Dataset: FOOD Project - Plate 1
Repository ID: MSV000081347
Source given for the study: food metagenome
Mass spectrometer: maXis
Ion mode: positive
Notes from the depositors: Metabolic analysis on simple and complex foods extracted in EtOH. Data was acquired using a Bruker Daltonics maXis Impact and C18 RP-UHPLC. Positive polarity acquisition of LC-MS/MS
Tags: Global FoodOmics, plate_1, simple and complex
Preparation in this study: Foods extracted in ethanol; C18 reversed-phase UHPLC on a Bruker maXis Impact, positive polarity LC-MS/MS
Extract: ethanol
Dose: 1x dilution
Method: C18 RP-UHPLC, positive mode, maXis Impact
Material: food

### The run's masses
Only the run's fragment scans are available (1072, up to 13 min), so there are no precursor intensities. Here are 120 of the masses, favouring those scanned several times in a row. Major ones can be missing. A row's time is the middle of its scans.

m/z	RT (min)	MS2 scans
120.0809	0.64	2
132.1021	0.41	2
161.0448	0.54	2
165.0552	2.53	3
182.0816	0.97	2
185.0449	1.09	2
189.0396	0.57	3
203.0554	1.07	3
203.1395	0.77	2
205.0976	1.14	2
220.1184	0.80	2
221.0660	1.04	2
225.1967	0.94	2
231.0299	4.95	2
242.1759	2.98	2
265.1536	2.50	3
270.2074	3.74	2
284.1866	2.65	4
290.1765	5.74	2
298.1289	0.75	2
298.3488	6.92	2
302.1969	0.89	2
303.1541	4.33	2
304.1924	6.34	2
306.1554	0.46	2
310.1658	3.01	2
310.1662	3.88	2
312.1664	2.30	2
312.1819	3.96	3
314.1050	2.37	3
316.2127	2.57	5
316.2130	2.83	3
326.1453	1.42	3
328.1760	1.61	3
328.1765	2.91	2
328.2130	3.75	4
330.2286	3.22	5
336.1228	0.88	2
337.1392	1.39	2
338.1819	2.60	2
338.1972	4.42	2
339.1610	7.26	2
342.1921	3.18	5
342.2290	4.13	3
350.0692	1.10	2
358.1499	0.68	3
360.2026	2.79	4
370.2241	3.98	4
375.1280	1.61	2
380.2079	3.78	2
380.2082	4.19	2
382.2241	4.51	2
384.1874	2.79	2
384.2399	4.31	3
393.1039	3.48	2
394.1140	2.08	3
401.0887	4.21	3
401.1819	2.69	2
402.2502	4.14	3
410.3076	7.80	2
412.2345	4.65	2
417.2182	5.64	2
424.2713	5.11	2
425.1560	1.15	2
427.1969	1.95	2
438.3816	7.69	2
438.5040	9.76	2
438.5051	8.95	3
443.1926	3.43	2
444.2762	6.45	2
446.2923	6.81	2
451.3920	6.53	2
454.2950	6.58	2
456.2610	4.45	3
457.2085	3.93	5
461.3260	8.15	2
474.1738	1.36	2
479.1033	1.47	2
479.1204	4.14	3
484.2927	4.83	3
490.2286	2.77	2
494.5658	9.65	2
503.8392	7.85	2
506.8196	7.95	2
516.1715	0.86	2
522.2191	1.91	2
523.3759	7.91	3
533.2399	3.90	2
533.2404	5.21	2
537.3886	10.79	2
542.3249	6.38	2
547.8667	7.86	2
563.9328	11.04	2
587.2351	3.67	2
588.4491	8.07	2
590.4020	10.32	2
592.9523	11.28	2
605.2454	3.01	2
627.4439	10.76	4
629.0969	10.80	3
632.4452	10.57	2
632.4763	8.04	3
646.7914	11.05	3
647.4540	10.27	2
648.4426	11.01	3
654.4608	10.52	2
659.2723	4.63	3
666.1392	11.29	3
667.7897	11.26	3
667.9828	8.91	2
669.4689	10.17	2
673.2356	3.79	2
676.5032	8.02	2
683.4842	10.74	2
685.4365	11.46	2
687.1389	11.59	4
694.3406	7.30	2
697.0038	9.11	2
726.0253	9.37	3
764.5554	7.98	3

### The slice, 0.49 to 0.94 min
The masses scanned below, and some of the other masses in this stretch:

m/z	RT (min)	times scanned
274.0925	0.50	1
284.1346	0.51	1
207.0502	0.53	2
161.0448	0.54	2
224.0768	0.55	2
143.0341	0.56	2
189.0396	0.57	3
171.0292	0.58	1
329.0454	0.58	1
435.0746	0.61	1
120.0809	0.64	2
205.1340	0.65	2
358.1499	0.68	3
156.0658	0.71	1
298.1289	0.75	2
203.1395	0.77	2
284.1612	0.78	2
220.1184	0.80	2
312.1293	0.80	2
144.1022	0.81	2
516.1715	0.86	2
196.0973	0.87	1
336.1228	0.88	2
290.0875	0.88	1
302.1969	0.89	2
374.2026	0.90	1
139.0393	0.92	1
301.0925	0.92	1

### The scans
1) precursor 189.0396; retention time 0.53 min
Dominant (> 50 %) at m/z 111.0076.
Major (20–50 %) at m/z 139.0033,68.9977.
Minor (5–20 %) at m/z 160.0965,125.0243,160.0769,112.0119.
Likely formula C7H8O6 ([M+H]+, ion C7H9O6+). Likely class: Carboxylic acids and derivatives.
Candidates for C7H8O6 [M+H]+, with the chance of each: 2-(methoxycarbonylmethyl)but-2-enedioic acid, COC(=O)CC(=CC(=O)O)C(=O)O: 0.10 | 3-(methoxycarbonyl)pent-2-enedioic acid, COC(=O)C(=CC(=O)O)CC(=O)O: 0.06 | something else: 0.84
Peak assignments: 68.9977 C3HO2+ | 111.0076 C5H3O3+ (loss of C2H6O3) | 125.0243 C6H5O3+ (loss of CH2O2 + H2O)

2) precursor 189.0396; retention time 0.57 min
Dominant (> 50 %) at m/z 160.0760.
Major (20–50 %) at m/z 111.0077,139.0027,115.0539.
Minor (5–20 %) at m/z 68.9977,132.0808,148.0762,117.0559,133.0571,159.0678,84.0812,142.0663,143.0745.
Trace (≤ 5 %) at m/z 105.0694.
Composition C7H9O6+; not identified further. This scan alone may not settle the call. Some main peaks are unassigned, so the spectrum may be mixed.

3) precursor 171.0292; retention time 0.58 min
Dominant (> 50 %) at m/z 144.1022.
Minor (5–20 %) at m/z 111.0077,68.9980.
Composition C7H7O5+; not identified further. This ion alone may not settle the call. Some main peaks are unassigned, so the spectrum may be mixed.

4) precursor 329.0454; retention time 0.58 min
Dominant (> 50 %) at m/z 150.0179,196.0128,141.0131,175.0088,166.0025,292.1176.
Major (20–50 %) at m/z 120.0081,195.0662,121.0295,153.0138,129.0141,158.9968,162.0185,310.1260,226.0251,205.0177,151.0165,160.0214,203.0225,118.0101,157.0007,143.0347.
Losses from the precursor: C6H8O6 to 153.0138.

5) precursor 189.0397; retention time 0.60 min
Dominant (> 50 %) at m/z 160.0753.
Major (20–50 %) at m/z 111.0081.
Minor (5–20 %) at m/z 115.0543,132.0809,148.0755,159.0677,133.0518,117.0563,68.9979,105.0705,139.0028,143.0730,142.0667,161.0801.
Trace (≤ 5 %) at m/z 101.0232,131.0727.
Composition C7H9O6+; not identified further. This scan alone may not settle the call. Some main peaks are unassigned, so the spectrum may be mixed.

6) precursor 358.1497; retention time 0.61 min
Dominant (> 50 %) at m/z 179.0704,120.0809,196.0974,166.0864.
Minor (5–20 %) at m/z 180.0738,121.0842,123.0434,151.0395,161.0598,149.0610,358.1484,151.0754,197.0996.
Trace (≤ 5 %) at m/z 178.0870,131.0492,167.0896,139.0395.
Ion formula probably C16H24NO8+.
Peak assignments: 120.0809 C8H10N+ | 123.0434 C7H7O2+ | 131.0492 C9H7O+ | 139.0395 C7H7O3+ | 149.0610 C9H9O2+ | 151.0395 C8H7O3+ | 151.0754 C9H11O2+ | 161.0598 C10H9O2+ | 166.0864 C9H12NO2+ | 178.0870 C10H12NO2+ | 179.0704 C10H11O3+ | 196.0974 C10H14NO3+ | 358.1484 precursor

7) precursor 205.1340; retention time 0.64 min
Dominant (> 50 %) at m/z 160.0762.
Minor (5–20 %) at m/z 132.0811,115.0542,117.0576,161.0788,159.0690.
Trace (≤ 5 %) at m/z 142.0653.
Likely formula C12H16N2O ([M+H]+, ion C12H17N2O+). Likely class: Indoles and derivatives.
Candidates for C12H16N2O [M+H]+, with the chance of each: Psilocin, CN(C)CCc1c[nH]c2cccc(O)c12: 0.18 | Bufotenine, CN(C)CCc1c[nH]c2ccc(O)cc12: 0.08 | something else: 0.74
Peak assignments: 115.0542 C9H7+ (loss of C3H10N2O) | 132.0811 C9H10N+ (loss of C3H7NO) | 142.0653 C10H8N+ | 160.0762 C10H10NO+ (loss of C2H7N)

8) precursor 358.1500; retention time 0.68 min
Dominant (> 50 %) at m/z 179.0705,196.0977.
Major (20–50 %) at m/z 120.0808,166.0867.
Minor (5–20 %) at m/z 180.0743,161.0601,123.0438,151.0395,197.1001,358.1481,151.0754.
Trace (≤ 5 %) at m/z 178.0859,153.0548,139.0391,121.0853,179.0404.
Ion formula probably C16H24NO8+.
Peak assignments: 120.0808 C8H10N+ | 123.0438 C7H7O2+ | 139.0391 C7H7O3+ | 151.0395 C8H7O3+ | 151.0754 C9H11O2+ | 153.0548 C8H9O3+ | 161.0601 C10H9O2+ | 166.0867 C9H12NO2+ | 178.0859 C10H12NO2+ | 179.0705 C10H11O3+ | 196.0977 C10H14NO3+ | 358.1481 precursor

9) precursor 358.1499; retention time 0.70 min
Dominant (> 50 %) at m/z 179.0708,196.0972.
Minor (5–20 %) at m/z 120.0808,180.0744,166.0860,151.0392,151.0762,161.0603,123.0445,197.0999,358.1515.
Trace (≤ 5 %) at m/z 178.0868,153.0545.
Ion formula probably C16H24NO8+.
Peak assignments: 120.0808 C8H10N+ | 123.0445 C7H7O2+ | 151.0392 C8H7O3+ | 151.0762 C9H11O2+ | 153.0545 C8H9O3+ | 161.0603 C10H9O2+ | 166.0860 C9H12NO2+ | 178.0868 C10H12NO2+ | 179.0708 C10H11O3+ | 196.0972 C10H14NO3+ | 358.1515 precursor

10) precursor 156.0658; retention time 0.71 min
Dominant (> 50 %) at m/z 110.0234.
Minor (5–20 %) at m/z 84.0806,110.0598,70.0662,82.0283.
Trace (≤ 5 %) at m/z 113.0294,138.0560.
Likely formula C7H9NO3 ([M+H]+, ion C7H10NO3+).
Peak assignments: 70.0662 C4H8N+ (loss of C3H2O3) | 82.0283 C4H4NO+ (loss of C3H6O2) | 84.0806 C5H10N+ (loss of C2O3) | 110.0234 C5H4NO2+ (loss of C2H6O) | 110.0598 C6H8NO+ (loss of CH2O2) | 138.0560 C7H8NO2+ (loss of H2O)

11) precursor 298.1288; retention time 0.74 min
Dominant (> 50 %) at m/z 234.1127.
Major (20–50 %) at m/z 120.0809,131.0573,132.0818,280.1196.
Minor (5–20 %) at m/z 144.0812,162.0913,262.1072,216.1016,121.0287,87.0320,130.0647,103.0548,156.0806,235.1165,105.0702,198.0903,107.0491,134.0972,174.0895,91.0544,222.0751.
Likely formula C14H19NO6 ([M+H]+, ion C14H20NO6+). Likely class: Carboxylic acids and derivatives.
Candidates for C14H19NO6 [M+H]+, with the chance of each: O=C(O)C(Cc1ccccc1)NCC1(O)OCC(O)C1O: 0.28 | O=CC(NC(Cc1ccccc1)C(=O)O)C(O)C(O)CO (in silico): 0.05 | O=C(O)C(Cc1ccccc1)N=CC(O)C(O)C(O)CO (in silico): 0.03 | something else: 0.64
Peak assignments: 91.0544 C7H7+ | 103.0548 C8H7+ | 105.0702 C8H9+ | 107.0491 C7H7O+ | 120.0809 C8H10N+ | 121.0287 C7H5O2+ | 130.0647 C9H8N+ | 132.0818 C9H10N+ | 134.0972 C9H12N+ | 144.0812 C10H10N+ | 156.0806 C11H10N+ | 162.0913 C10H12NO+ | 216.1016 C13H14NO2+ | 234.1127 C13H16NO3+ (loss of CH2O2 + H2O) | 262.1072 C14H16NO4+ (loss of 2 H2O) | 280.1196 C14H18NO5+ (loss of H2O)

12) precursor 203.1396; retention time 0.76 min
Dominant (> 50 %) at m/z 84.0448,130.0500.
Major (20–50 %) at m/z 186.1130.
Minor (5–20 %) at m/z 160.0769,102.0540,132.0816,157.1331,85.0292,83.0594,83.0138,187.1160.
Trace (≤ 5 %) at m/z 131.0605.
Likely formula C9H18N2O3 ([M+H]+, ion C9H19N2O3+). Likely class: Carboxylic acids and derivatives.
Peak assignments: 83.0138 C4H3O2+ | 84.0448 C4H6NO+ | 85.0292 C4H5O2+ | 130.0500 C5H8NO3+ (loss of C4H11N) | 132.0816 C9H10N+ | 157.1331 C8H17N2O+ (loss of CH2O2) | 186.1130 C9H16NO3+ (loss of NH3)

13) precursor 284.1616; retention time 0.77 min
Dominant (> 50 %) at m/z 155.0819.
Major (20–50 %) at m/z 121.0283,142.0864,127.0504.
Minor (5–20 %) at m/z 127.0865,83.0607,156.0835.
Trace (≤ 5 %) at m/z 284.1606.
Small ions: 127.0504 C5H7N2O2+, 83.0607 C4H7N2+. Candidate ion formulas, none certain: C13H22N3O4+, score 0.47.

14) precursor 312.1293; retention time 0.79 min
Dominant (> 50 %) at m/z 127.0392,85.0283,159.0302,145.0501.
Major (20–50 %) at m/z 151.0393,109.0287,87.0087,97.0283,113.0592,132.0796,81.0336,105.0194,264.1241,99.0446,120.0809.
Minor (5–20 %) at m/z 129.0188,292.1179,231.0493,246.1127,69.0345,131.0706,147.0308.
Composition C11H22NO9+; not identified further.
Peak assignments: 69.0345 C4H5O+ | 81.0336 C5H5O+ | 85.0283 C4H5O2+ | 87.0087 C3H3O3+ | 97.0283 C5H5O2+ | 99.0446 C5H7O2+ | 105.0194 C3H5O4+ | 109.0287 C6H5O2+ | 113.0592 C6H9O2+ | 127.0392 C6H7O3+ | 129.0188 C5H5O4+ | 131.0706 C6H11O3+ | 145.0501 C6H9O4+ | 151.0393 C8H7O3+ | 159.0302 C6H7O5+ | 231.0493 C9H11O7+

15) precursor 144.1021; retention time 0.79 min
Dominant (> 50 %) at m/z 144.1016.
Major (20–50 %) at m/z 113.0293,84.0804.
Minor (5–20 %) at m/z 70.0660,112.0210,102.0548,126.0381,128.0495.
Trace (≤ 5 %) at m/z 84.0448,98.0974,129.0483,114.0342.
Composition C7H14NO2+; not identified further. This scan alone may not settle the call.
Peak assignments: 70.0660 C4H8N+ (loss of C3H6O2) | 84.0448 C4H6NO+ (loss of C3H8O) | 84.0804 C5H10N+ (loss of C2H4O2) | 98.0974 C6H12N+ (loss of CH2O2) | 102.0548 C4H8NO2+ (loss of C3H6) | 144.1016 precursor

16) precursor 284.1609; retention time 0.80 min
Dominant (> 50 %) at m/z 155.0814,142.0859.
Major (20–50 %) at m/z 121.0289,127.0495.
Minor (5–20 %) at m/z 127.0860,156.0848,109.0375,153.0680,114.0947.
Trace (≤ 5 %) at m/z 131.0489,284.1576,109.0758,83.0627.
Candidate ion formulas, none certain: C13H22N3O4+, score 0.43.

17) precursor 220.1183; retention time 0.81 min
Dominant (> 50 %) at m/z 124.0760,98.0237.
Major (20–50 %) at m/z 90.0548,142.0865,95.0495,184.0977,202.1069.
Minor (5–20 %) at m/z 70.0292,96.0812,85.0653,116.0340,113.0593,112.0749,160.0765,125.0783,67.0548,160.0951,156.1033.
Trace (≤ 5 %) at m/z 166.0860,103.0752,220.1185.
C9H17NO5, [M+H]+: pantothenic acid or an isomer (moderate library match). N(CCC(=O)O)C(=O)C(O)C(C)(C)CO. (Organic oxygen compounds / Organooxygen compounds).
Peak assignments: 67.0548 C5H7+ | 70.0292 C3H4NO+ | 85.0653 C5H9O+ | 90.0548 C3H8NO2+ | 95.0495 C6H7O+ | 96.0812 C6H10N+ | 98.0237 C4H4NO2+ | 103.0752 C5H11O2+ | 113.0593 C6H9O2+ | 116.0340 C4H6NO3+ | 124.0760 C7H10NO+ | 142.0865 C7H12NO2+ (loss of C2H6O3) | 156.1033 C8H14NO2+ (loss of CH2O2 + H2O) | 184.0977 C9H14NO3+ (loss of 2 H2O) | 202.1069 C9H16NO4+ (loss of H2O) | 220.1185 precursor

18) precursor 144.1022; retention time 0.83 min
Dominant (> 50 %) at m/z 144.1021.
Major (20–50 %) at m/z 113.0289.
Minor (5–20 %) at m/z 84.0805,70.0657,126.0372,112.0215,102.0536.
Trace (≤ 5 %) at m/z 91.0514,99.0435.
Composition C7H14NO2+; not identified further.

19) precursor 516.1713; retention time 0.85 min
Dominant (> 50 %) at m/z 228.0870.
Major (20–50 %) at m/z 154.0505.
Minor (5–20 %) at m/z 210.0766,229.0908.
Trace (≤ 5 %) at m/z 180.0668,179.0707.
Candidate ion formulas, none certain: C20H29F3NO11+, score 0.72; C26H30NO8S+, score 0.21. Top candidate: [M+NH4]+ of C20H25F3O11. Under C20H29F3NO11+: fragment formulas: 228.0870 C10H14NO5+, 210.0766 C10H12NO4+, 179.0707 C10H11O3+, 154.0505 C7H8NO3+.

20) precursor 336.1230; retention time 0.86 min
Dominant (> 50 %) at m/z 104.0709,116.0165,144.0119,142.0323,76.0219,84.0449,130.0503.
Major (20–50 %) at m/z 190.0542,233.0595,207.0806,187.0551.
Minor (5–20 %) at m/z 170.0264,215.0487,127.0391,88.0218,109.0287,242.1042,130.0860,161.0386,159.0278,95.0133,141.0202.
Likely Glutathione ethyl ester, CCOC(=O)CNC(=O)C(CS)NC(=O)CCC(N)C(=O)O or a close isomer (C12H21N3O6S, [M+H]+). Likely class: Carboxylic acids and derivatives.
Peak assignments: 76.0219 C2H6NS+ | 84.0449 C4H6NO+ | 88.0218 C3H6NS+ | 95.0133 C5H3O2+ | 104.0709 C4H10NO2+ | 109.0287 C6H5O2+ | 116.0165 C4H6NOS+ | 127.0391 C6H7O3+ | 130.0503 C5H8NO3+ | 130.0860 C6H12NO2+ | 142.0323 C6H8NOS+ | 144.0119 C5H6NO2S+ | 159.0278 C10H7S+ | 161.0386 C5H9N2O2S+ | 187.0551 C7H11N2O2S+ | 190.0542 C7H12NO3S+ | 207.0806 C7H15N2O3S+ | 215.0487 C8H11N2O3S+ | 233.0595 C8H13N2O4S+ | 242.1042 C11H16NO5+ (loss of CH6N2OS)

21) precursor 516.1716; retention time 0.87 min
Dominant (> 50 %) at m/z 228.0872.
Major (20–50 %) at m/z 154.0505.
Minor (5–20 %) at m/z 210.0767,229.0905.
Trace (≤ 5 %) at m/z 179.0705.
Candidate ion formulas, none certain: C20H29F3NO11+, score 0.70; C26H30NO8S+, score 0.21. Top candidate: [M+NH4]+ of C20H25F3O11.

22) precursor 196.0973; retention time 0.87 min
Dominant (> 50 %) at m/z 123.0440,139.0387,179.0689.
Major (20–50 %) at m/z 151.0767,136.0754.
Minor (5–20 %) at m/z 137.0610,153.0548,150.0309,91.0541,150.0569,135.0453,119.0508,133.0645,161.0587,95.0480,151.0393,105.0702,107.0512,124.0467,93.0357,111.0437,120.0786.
Likely formula C10H13NO3 ([M+H]+, ion C10H14NO3+).
Candidates for C10H13NO3 [M+H]+, with the chance of each: 2-[(2R)-pyrrolidin-2-yl]benzene-1,3,5-triol, Oc1cc(O)c(C2CCCN2)c(O)c1: 0.09 | 2-[(1-aminocyclopropyl)methyl]benzene-1,3,5-triol, NC1(Cc2c(O)cc(O)cc2O)CC1: 0.03 | 2-pyrrolidin-3-ylbenzene-1,3,5-triol, Oc1cc(O)c(C2CCNC2)c(O)c1: 0.03 | something else: 0.85
Peak assignments: 91.0541 C7H7+ | 105.0702 C8H9+ (loss of C2H5NO3) | 111.0437 C6H7O2+ (loss of C4H7NO) | 123.0440 C7H7O2+ (loss of C3H7NO) | 133.0645 C9H9O+ (loss of CH5NO2) | 135.0453 C8H7O2+ (loss of C2H7NO) | 136.0754 C8H10NO+ (loss of C2H4O2) | 137.0610 C8H9O2+ (loss of C2H5NO) | 139.0387 C7H7O3+ (loss of C3H7N) | 150.0309 C8H6O3+• | 151.0393 C8H7O3+ (loss of C2H7N) | 151.0767 C9H11O2+ (loss of CH3NO) | 153.0548 C8H9O3+ (loss of C2H5N)

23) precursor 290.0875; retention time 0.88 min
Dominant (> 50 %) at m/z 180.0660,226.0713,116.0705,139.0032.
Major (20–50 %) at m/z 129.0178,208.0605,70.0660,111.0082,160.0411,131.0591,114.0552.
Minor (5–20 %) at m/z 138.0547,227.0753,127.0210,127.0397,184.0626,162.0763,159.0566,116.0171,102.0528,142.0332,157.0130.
Ion formula probably C11H16NO8+. Likely class: Carboxylic acids and derivatives.
Peak assignments: 70.0660 C4H8N+ | 111.0082 C5H3O3+ | 114.0552 C5H8NO2+ | 116.0705 C5H10NO2+ | 127.0397 C6H7O3+ | 129.0178 C5H5O4+ | 138.0547 C7H8NO2+ | 157.0130 C6H5O5+ | 160.0411 C9H6NO2+ | 162.0763 C6H12NO4+ | 180.0660 C9H10NO3+ | 208.0605 C10H10NO4+ | 226.0713 C10H12NO5+ (loss of CH2O2 + H2O)

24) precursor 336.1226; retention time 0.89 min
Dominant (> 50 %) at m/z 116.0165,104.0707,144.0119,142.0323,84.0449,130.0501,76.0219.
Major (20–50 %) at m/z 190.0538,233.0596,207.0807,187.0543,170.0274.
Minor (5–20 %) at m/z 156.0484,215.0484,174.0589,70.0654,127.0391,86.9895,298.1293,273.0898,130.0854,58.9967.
Likely Glutathione ethyl ester, CCOC(=O)CNC(=O)C(CS)NC(=O)CCC(N)C(=O)O or a close isomer (C12H21N3O6S, [M+H]+). Likely class: Carboxylic acids and derivatives.
Peak assignments: 70.0654 C4H8N+ | 76.0219 C2H6NS+ | 84.0449 C4H6NO+ | 86.9895 C3H3OS+ | 104.0707 C4H10NO2+ | 116.0165 C4H6NOS+ | 127.0391 C6H7O3+ | 130.0501 C5H8NO3+ | 142.0323 C6H8NOS+ | 144.0119 C5H6NO2S+ | 156.0484 C7H10NOS+ | 170.0274 C7H8NO2S+ | 174.0589 C7H12NO2S+ | 187.0543 C7H11N2O2S+ | 190.0538 C7H12NO3S+ | 207.0807 C7H15N2O3S+ | 215.0484 C8H11N2O3S+ | 233.0596 C8H13N2O4S+ | 273.0898 C11H17N2O4S+ (loss of CH5NO2)

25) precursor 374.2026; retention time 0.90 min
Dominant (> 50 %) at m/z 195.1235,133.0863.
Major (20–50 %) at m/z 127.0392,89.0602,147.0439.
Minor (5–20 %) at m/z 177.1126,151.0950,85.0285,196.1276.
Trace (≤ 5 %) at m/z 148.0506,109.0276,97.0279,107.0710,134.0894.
[M+NH4]+ of C14H28O10; a weak lead is OCCOCCOCCOCCOC1OC(CO)C(O)C(O)C1O or something close to it. Likely class: Organooxygen compounds.
Peak assignments: 85.0285 C4H5O2+ | 89.0602 C4H9O2+ | 97.0279 C5H5O2+ | 107.0710 C4H11O3+ | 127.0392 C6H7O3+ | 133.0863 C6H13O3+ | 147.0439 C9H7O2+ | 177.1126 C8H17O4+ | 195.1235 C8H19O5+

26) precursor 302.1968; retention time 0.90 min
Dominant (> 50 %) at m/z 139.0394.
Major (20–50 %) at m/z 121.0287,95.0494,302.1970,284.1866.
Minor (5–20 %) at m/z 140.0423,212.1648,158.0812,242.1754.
Composition C15H28NO5+; not identified further.
Peak assignments: 95.0494 C6H7O+ | 121.0287 C7H5O2+ | 139.0394 C7H7O3+ | 158.0812 C7H12NO3+ | 212.1648 C12H22NO2+ (loss of C3H6O3) | 242.1754 C13H24NO3+ (loss of C2H4O2) | 284.1866 C15H26NO4+ (loss of H2O) | 302.1970 precursor

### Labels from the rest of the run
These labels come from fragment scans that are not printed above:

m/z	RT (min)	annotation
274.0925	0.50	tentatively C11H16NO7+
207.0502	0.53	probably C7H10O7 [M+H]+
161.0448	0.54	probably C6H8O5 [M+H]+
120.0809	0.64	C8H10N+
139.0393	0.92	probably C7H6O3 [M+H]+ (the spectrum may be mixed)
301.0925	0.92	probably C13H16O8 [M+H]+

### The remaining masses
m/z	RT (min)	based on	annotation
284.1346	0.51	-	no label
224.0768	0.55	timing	probably [M+NH4]+ of the molecule that gives 207.0502 (C7H10O7)
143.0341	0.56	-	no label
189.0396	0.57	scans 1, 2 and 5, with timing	probably [M+H-H2O]+ of the molecule that gives 207.0502 (C7H10O7)
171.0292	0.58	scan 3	probably C7H7O5+ (the spectrum may be mixed)
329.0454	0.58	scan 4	no label
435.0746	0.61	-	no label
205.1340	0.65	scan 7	probably C12H16N2O [M+H]+
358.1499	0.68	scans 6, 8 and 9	tentatively C16H24NO8+
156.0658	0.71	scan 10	probably C7H9NO3 [M+H]+
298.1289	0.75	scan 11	probably C14H19NO6 [M+H]+
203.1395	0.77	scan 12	probably C9H18N2O3 [M+H]+
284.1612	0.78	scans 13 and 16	no label
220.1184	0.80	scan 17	tentatively pantothenic acid or an isomer, C9H17NO5 [M+H]+
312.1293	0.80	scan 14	C11H22NO9+
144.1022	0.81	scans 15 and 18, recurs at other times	probably C7H14NO2+ (perhaps background, or a peak's tail)
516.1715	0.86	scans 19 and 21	no label
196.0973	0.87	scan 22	probably C10H13NO3 [M+H]+
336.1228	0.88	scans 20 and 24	likely Glutathione ethyl ester or an isomer, C12H21N3O6S [M+H]+
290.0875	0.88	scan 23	tentatively C11H16NO8+
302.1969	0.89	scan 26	C15H28NO5+
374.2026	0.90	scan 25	tentatively OCCOCCOCCOCCOC1OC(CO)C(O)C(O)C1O or an isomer, C14H28O10 [M+NH4]+, usually a lab contaminant

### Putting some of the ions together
- At 0.53 min, 3 masses probably come from one molecule, C7H10O7: 207.0502 [M+H]+, 224.0768 [M+NH4]+ and 189.0396 [M+H-H2O]+.